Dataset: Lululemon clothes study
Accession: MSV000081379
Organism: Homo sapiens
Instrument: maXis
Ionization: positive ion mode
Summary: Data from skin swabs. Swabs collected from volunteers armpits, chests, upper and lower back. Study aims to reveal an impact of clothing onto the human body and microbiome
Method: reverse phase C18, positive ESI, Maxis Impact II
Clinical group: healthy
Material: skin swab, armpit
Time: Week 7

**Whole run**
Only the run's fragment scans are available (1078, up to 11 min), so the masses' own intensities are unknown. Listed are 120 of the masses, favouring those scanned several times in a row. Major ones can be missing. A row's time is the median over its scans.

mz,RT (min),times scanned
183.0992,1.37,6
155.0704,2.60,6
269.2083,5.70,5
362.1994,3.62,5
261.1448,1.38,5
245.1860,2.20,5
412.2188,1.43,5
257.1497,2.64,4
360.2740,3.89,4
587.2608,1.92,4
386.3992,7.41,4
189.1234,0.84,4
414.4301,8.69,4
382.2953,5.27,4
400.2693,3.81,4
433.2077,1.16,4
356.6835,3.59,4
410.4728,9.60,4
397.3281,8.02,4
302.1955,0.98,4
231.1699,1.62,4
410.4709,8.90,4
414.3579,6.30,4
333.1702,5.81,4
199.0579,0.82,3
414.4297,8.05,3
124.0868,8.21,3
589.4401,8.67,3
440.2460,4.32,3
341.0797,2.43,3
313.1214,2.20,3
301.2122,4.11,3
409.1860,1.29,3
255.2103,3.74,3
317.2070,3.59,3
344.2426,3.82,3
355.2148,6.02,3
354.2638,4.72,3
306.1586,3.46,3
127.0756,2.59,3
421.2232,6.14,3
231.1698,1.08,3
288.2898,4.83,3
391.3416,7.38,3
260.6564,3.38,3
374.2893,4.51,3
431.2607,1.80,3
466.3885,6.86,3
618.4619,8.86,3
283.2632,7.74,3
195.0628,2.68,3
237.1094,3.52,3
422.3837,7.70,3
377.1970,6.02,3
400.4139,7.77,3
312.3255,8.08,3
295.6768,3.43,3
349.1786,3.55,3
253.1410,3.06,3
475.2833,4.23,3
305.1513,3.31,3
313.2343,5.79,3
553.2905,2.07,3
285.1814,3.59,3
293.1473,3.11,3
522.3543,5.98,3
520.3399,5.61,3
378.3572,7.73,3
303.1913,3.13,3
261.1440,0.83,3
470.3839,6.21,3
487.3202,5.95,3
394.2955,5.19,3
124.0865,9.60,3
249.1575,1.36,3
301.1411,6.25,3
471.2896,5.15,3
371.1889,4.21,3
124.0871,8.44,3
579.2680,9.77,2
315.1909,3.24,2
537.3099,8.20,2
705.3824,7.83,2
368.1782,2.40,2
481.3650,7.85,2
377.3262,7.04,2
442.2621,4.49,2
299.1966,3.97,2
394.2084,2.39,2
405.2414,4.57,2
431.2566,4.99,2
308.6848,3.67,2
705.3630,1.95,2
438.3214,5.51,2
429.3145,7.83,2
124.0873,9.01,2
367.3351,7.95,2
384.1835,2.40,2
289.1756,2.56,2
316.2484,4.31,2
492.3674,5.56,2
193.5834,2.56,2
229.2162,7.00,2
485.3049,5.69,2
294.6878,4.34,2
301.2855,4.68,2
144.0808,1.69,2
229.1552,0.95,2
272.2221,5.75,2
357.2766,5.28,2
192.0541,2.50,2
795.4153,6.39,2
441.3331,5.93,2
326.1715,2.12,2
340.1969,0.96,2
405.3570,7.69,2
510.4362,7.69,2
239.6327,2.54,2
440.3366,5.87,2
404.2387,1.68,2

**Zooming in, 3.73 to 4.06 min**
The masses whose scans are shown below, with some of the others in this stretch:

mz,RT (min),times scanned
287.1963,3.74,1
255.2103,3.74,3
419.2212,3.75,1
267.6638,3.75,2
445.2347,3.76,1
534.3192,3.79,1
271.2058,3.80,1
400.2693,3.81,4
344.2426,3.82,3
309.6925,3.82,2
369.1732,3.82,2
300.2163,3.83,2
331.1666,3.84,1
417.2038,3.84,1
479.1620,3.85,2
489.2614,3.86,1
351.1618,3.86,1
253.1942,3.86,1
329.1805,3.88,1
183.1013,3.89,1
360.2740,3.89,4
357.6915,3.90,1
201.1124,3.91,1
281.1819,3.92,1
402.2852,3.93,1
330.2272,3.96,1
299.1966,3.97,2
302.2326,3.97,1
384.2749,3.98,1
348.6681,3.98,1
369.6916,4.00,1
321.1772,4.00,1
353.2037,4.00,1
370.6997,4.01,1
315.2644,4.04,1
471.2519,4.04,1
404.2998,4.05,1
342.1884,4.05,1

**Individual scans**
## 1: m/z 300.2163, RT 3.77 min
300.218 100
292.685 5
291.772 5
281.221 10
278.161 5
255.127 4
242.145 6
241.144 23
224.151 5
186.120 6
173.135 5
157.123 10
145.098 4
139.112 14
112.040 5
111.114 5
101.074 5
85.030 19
acylcarnitine; CAR 9:1; C16H29NO4; [M+H]+.
Peak formulas, by exact mass:
85.030 C4H5O2+
112.040 C5H6NO2+
139.112 C9H15O+
157.123 C9H17O2+
241.144 C13H21O4+ (C3H9N lost)
300.218 precursor

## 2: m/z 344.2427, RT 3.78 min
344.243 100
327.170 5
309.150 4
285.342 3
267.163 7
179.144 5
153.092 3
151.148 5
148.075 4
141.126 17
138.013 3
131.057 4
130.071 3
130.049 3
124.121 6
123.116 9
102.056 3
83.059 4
Tentative composition C18H34NO5+. This scan alone may not settle the call.

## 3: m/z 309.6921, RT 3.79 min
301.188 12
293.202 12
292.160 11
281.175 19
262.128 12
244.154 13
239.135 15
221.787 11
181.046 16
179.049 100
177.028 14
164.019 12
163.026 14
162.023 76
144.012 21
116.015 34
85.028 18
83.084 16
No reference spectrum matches. Formula: undetermined. Fragments with one fitting formula: 83.084 C6H11+.

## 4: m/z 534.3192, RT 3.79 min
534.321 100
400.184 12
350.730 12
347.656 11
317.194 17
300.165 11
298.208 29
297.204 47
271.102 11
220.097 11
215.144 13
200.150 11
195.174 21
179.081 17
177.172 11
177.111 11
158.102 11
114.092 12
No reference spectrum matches. Formula: undetermined.

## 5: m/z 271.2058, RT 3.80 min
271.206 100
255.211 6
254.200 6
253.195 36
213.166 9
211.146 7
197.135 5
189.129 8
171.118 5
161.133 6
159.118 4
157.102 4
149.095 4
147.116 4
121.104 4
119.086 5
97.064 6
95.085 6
The ion is C19H27O+. Class: Steroids and steroid derivatives. May be an in-source fragment.
Peak formulas, by exact mass:
95.085 C7H11+
97.064 C6H9O+
119.086 C9H11+
147.116 C11H15+
149.095 C10H13O+
157.102 C12H13+
159.118 C12H15+
161.133 C12H17+
171.118 C13H15+
189.129 C13H17O+ (C6H10 lost)
197.135 C15H17+ (C4H10O lost)
211.146 C16H19+ (C3H8O lost)
213.166 C16H21+ (C3H6O lost)
253.195 C19H25+ (H2O lost)
271.206 precursor

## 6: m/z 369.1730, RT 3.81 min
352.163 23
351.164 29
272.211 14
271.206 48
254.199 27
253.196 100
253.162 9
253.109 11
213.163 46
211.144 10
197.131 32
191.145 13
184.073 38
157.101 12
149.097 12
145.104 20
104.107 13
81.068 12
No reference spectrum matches. Formula: undetermined. Mass differences fit H2O to 351.164. Fragments with one fitting formula: 104.107 C5H14NO+.

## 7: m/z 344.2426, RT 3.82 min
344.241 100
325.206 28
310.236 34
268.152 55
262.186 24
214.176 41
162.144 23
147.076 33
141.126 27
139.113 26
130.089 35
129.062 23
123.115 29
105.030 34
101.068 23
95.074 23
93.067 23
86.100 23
Tentative composition C18H34NO5+. This scan alone may not settle the call.

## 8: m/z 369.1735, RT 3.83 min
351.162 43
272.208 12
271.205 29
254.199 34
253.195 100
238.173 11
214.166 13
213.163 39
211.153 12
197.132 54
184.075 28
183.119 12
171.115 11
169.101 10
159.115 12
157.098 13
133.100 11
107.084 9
Level 3: C19H28O5S | [M+H]+ | dehydroepiandrosterone sulfate or isomer | CC12CCC3C(CC=C4CC(OS(=O)(=O)O)CCC43C)C1CCC2=O. Belongs to Lipids and lipid-like molecules > Steroids and steroid derivatives.
Peak formulas, by exact mass:
133.100 C10H13+
169.101 C13H13+
171.115 C13H15+
197.132 C15H17+
211.153 C13H23S+
213.163 C16H21+
271.205 C19H27O+ (H2O4S lost)
351.162 C19H27O4S+ (H2O lost)

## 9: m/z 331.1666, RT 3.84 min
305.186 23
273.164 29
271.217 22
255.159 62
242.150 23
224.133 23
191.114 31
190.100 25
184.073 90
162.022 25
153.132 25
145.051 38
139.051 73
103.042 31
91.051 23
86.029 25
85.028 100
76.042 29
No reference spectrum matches. Formula: undetermined.

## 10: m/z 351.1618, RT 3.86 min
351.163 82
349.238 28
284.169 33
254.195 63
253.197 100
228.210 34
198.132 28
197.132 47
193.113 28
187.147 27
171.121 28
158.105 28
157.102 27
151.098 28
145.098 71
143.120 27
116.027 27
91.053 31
Tentative composition C19H27O4S+. Much of the strong signal is not assigned to this ion.

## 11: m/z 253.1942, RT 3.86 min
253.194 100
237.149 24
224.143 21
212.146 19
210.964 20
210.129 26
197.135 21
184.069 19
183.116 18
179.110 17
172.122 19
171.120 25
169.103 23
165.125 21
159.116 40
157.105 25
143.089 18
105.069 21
Tentative composition C19H25+. May be an in-source fragment. Much of the strong signal is not assigned to this ion.

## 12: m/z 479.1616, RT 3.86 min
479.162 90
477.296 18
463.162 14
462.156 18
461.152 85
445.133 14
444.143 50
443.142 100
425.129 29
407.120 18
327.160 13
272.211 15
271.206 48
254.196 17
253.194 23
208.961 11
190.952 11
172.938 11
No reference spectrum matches. Tentative formulas, best first: C24H28N2NaO5S+, score 0.20. Mass differences fit H2O to 461.152, 2 H2O to 443.142, 3 H2O to 425.129.

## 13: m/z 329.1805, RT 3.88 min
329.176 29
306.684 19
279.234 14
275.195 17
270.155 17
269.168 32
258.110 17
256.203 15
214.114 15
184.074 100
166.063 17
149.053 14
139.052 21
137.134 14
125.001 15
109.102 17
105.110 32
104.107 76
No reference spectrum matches. Formula: undetermined. Fragments with one fitting formula: 137.134 C10H17+, 109.102 C8H13+, 104.107 C5H14NO+. Possible markers: 104.107 (choline).

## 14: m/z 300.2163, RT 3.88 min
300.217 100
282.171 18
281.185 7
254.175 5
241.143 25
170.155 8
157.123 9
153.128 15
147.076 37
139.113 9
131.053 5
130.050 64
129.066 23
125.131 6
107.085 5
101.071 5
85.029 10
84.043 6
Tentative composition C16H30NO4+. This scan alone may not settle the call.
Peak formulas, by exact mass:
84.043 C4H6NO+
85.029 C4H5O2+
107.085 C8H11+
125.131 C9H17+
130.050 C5H8NO3+
139.113 C9H15O+
153.128 C10H17O+
157.123 C9H17O2+
170.155 C10H20NO+
241.143 C13H21O4+ (C3H9N lost)
254.175 C14H24NO3+ (C2H6O lost)
300.217 precursor

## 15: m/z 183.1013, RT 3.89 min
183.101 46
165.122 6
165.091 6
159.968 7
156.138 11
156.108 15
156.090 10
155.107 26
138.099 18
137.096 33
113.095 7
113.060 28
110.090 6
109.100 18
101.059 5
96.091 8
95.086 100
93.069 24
C10H15O3+; most likely C10H14O3 as [M+H]+. No structure assigned.
Peak formulas, by exact mass:
93.069 C7H9+ (C3H6O3 lost)
95.086 C7H11+ (C3H4O3 lost)
101.059 C5H9O2+ (C5H6O lost)
109.100 C8H13+ (C2H2O3 lost)
113.060 C6H9O2+ (C4H6O lost)
113.095 C7H13O+ (C3H2O2 lost)
137.096 C9H13O+ (CH2O2 lost)
155.107 C9H15O2+ (CO lost)
165.091 C10H13O2+ (H2O lost)
183.101 precursor
Candidates for C10H14O3 [M+H]+, with the chance of each:
1,3-dimethyl-2,5-dioxatricyclo[4.3.1.03,7]decan-4-one, CC12CCC3C(C1)OC(=O)C3(C)O2 (0.38)
3-oxaspiro[5.5]undecane-2,4-dione, O=C1CC2(CCCCC2)CC(=O)O1 (0.05)
other (0.57)

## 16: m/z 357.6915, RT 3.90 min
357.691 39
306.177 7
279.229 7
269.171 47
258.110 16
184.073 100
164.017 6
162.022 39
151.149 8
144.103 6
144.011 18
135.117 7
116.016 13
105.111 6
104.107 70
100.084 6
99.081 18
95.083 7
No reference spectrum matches. Formula: undetermined. Fragments with one fitting formula: 151.149 C11H19+, 104.107 C5H14NO+. Possible markers: 104.107 (choline).

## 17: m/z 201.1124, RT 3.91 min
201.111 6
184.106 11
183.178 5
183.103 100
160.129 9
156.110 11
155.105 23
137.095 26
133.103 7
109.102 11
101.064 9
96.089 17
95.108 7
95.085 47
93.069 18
The ion is C10H17O4+.
Peak formulas, by exact mass:
93.069 C7H9+
95.085 C7H11+
109.102 C8H13+ (C2H4O4 lost)
137.095 C9H13O+ (CH2O2 + H2O lost)
155.105 C9H15O2+ (CH2O2 lost)
183.103 C10H15O3+ (H2O lost)
201.111 precursor

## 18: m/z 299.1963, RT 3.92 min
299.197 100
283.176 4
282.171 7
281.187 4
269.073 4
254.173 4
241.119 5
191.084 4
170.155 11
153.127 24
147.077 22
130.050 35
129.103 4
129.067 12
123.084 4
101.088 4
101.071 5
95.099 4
C15H27N2O4+; most likely C15H26N2O4 as [M+H]+. No structure assigned. Class: Carboxylic acids and derivatives.
Peak formulas, by exact mass:
101.071 C4H9N2O+
129.067 C5H9N2O2+
129.103 C6H13N2O+
130.050 C5H8NO3+
147.077 C5H11N2O3+
153.127 C10H17O+
170.155 C10H20NO+
241.119 C11H17N2O4+ (C4H10 lost)
254.173 C14H24NO3+ (CH3NO lost)
281.187 C15H25N2O3+ (H2O lost)
282.171 C15H24NO4+ (NH3 lost)
299.197 precursor

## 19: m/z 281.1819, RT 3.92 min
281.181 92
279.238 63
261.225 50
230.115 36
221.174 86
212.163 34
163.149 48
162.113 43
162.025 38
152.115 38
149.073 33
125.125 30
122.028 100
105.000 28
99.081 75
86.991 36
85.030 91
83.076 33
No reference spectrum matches. Formula: undetermined. Fragments with one fitting formula: 163.149 C12H19+.

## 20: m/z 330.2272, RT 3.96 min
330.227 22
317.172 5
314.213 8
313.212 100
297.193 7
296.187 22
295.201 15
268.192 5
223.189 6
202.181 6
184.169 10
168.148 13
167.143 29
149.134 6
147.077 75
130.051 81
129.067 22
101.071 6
C17H32NO5+; most likely C17H31NO5 as [M+H]+. No structure assigned. Much of the strong signal is not assigned to this ion.

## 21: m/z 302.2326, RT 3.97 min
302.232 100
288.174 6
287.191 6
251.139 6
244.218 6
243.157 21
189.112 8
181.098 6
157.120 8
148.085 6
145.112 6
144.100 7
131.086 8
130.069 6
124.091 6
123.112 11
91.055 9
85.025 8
Tentative composition C16H32NO4+. This ion alone may not settle the call.

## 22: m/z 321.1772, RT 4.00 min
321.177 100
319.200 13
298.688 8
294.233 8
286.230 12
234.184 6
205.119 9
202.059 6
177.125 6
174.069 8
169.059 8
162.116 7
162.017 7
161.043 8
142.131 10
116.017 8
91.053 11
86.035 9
Appears at about the same time as scan 18, and the two masses fit one molecule, C15H26N2O4, as [M+H]+ there and [M+Na]+ here. That would make the ion C15H26N2NaO4+.
Peak formulas, by exact mass:
169.059 C5H10N2NaO3+
321.177 precursor

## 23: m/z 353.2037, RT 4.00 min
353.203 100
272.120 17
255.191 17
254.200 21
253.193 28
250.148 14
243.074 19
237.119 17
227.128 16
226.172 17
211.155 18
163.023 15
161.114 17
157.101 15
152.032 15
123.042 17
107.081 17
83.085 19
C16H30N2NaO5+; most likely C16H30N2O5 as [M+Na]+. No structure assigned. Class: Carboxylic acids and derivatives. This ion alone may not settle the call.
Peak formulas, by exact mass:
83.085 C6H11+
152.032 C5H7NNaO3+
157.101 C12H13+
237.119 C10H18N2NaO3+
253.193 C14H25N2O2+
255.191 C13H28NaO3+ (C3H2N2O2 lost)
353.203 precursor

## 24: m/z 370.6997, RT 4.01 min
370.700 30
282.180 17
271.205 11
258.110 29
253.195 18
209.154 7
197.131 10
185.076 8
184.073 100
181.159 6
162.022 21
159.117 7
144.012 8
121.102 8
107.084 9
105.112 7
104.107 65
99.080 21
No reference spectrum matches. Formula: undetermined. Fragments with one fitting formula: 104.107 C5H14NO+. Possible markers: 104.107 (choline).

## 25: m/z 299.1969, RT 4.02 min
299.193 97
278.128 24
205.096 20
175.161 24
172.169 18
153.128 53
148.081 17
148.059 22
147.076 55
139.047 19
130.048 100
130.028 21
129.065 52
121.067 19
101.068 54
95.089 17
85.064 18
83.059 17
The ion is C15H27N2O4+. Class: Carboxylic acids and derivatives.
Peak formulas, by exact mass:
83.059 C4H7N2+
85.064 C5H9O+
129.065 C5H9N2O2+
130.048 C5H8NO3+
147.076 C5H11N2O3+
148.059 C5H10NO4+
153.128 C10H17O+
172.169 C10H22NO+
299.193 precursor

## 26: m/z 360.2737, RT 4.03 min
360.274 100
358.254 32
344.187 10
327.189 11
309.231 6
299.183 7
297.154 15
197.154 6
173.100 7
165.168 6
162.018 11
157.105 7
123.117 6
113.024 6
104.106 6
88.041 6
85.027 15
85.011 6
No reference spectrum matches. Formula: undetermined. Fragments with one fitting formula: 113.024 C5H5O3+, 104.106 C5H14NO+. Possible markers: 104.106 (choline).

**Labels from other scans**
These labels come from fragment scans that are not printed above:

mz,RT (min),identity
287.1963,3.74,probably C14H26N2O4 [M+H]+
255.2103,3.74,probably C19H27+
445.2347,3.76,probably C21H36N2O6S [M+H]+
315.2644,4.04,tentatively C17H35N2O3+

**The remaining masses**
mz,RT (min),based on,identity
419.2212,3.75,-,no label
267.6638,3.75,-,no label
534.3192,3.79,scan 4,no label
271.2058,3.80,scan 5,C19H27O+
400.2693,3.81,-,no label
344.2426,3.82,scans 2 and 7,tentatively C18H34NO5+
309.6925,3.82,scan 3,no label
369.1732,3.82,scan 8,"tentatively dehydroepiandrosterone sulfate or an isomer, C19H28O5S [M+H]+"
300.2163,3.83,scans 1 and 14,"CAR 9:1, C16H29NO4 [M+H]+"
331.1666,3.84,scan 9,no label
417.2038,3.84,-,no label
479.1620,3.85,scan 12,no label
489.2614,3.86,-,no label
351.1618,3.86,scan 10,tentatively C19H27O4S+ (the spectrum may be mixed)
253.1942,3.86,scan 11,tentatively C19H25+ (the spectrum may be mixed)
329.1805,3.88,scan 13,no label
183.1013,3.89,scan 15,probably C10H14O3 [M+H]+
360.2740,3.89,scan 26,no label
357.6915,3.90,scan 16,no label
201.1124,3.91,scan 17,C10H17O4+
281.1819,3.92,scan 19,no label
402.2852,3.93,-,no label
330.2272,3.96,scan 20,probably C17H31NO5 [M+H]+ (the spectrum may be mixed)
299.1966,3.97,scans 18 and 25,probably C15H26N2O4 [M+H]+
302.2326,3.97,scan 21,tentatively C16H32NO4+
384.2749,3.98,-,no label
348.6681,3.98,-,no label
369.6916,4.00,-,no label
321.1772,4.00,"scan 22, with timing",probably [M+Na]+ of the molecule that gives 299.1966 (C15H26N2O4)
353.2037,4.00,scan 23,probably C16H30N2O5 [M+Na]+
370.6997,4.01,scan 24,no label
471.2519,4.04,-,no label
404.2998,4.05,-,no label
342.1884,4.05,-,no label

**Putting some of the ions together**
- At 3.97 min, 2 masses probably come from one molecule, C15H26N2O4: 299.1966 [M+H]+ and 321.1772 [M+Na]+.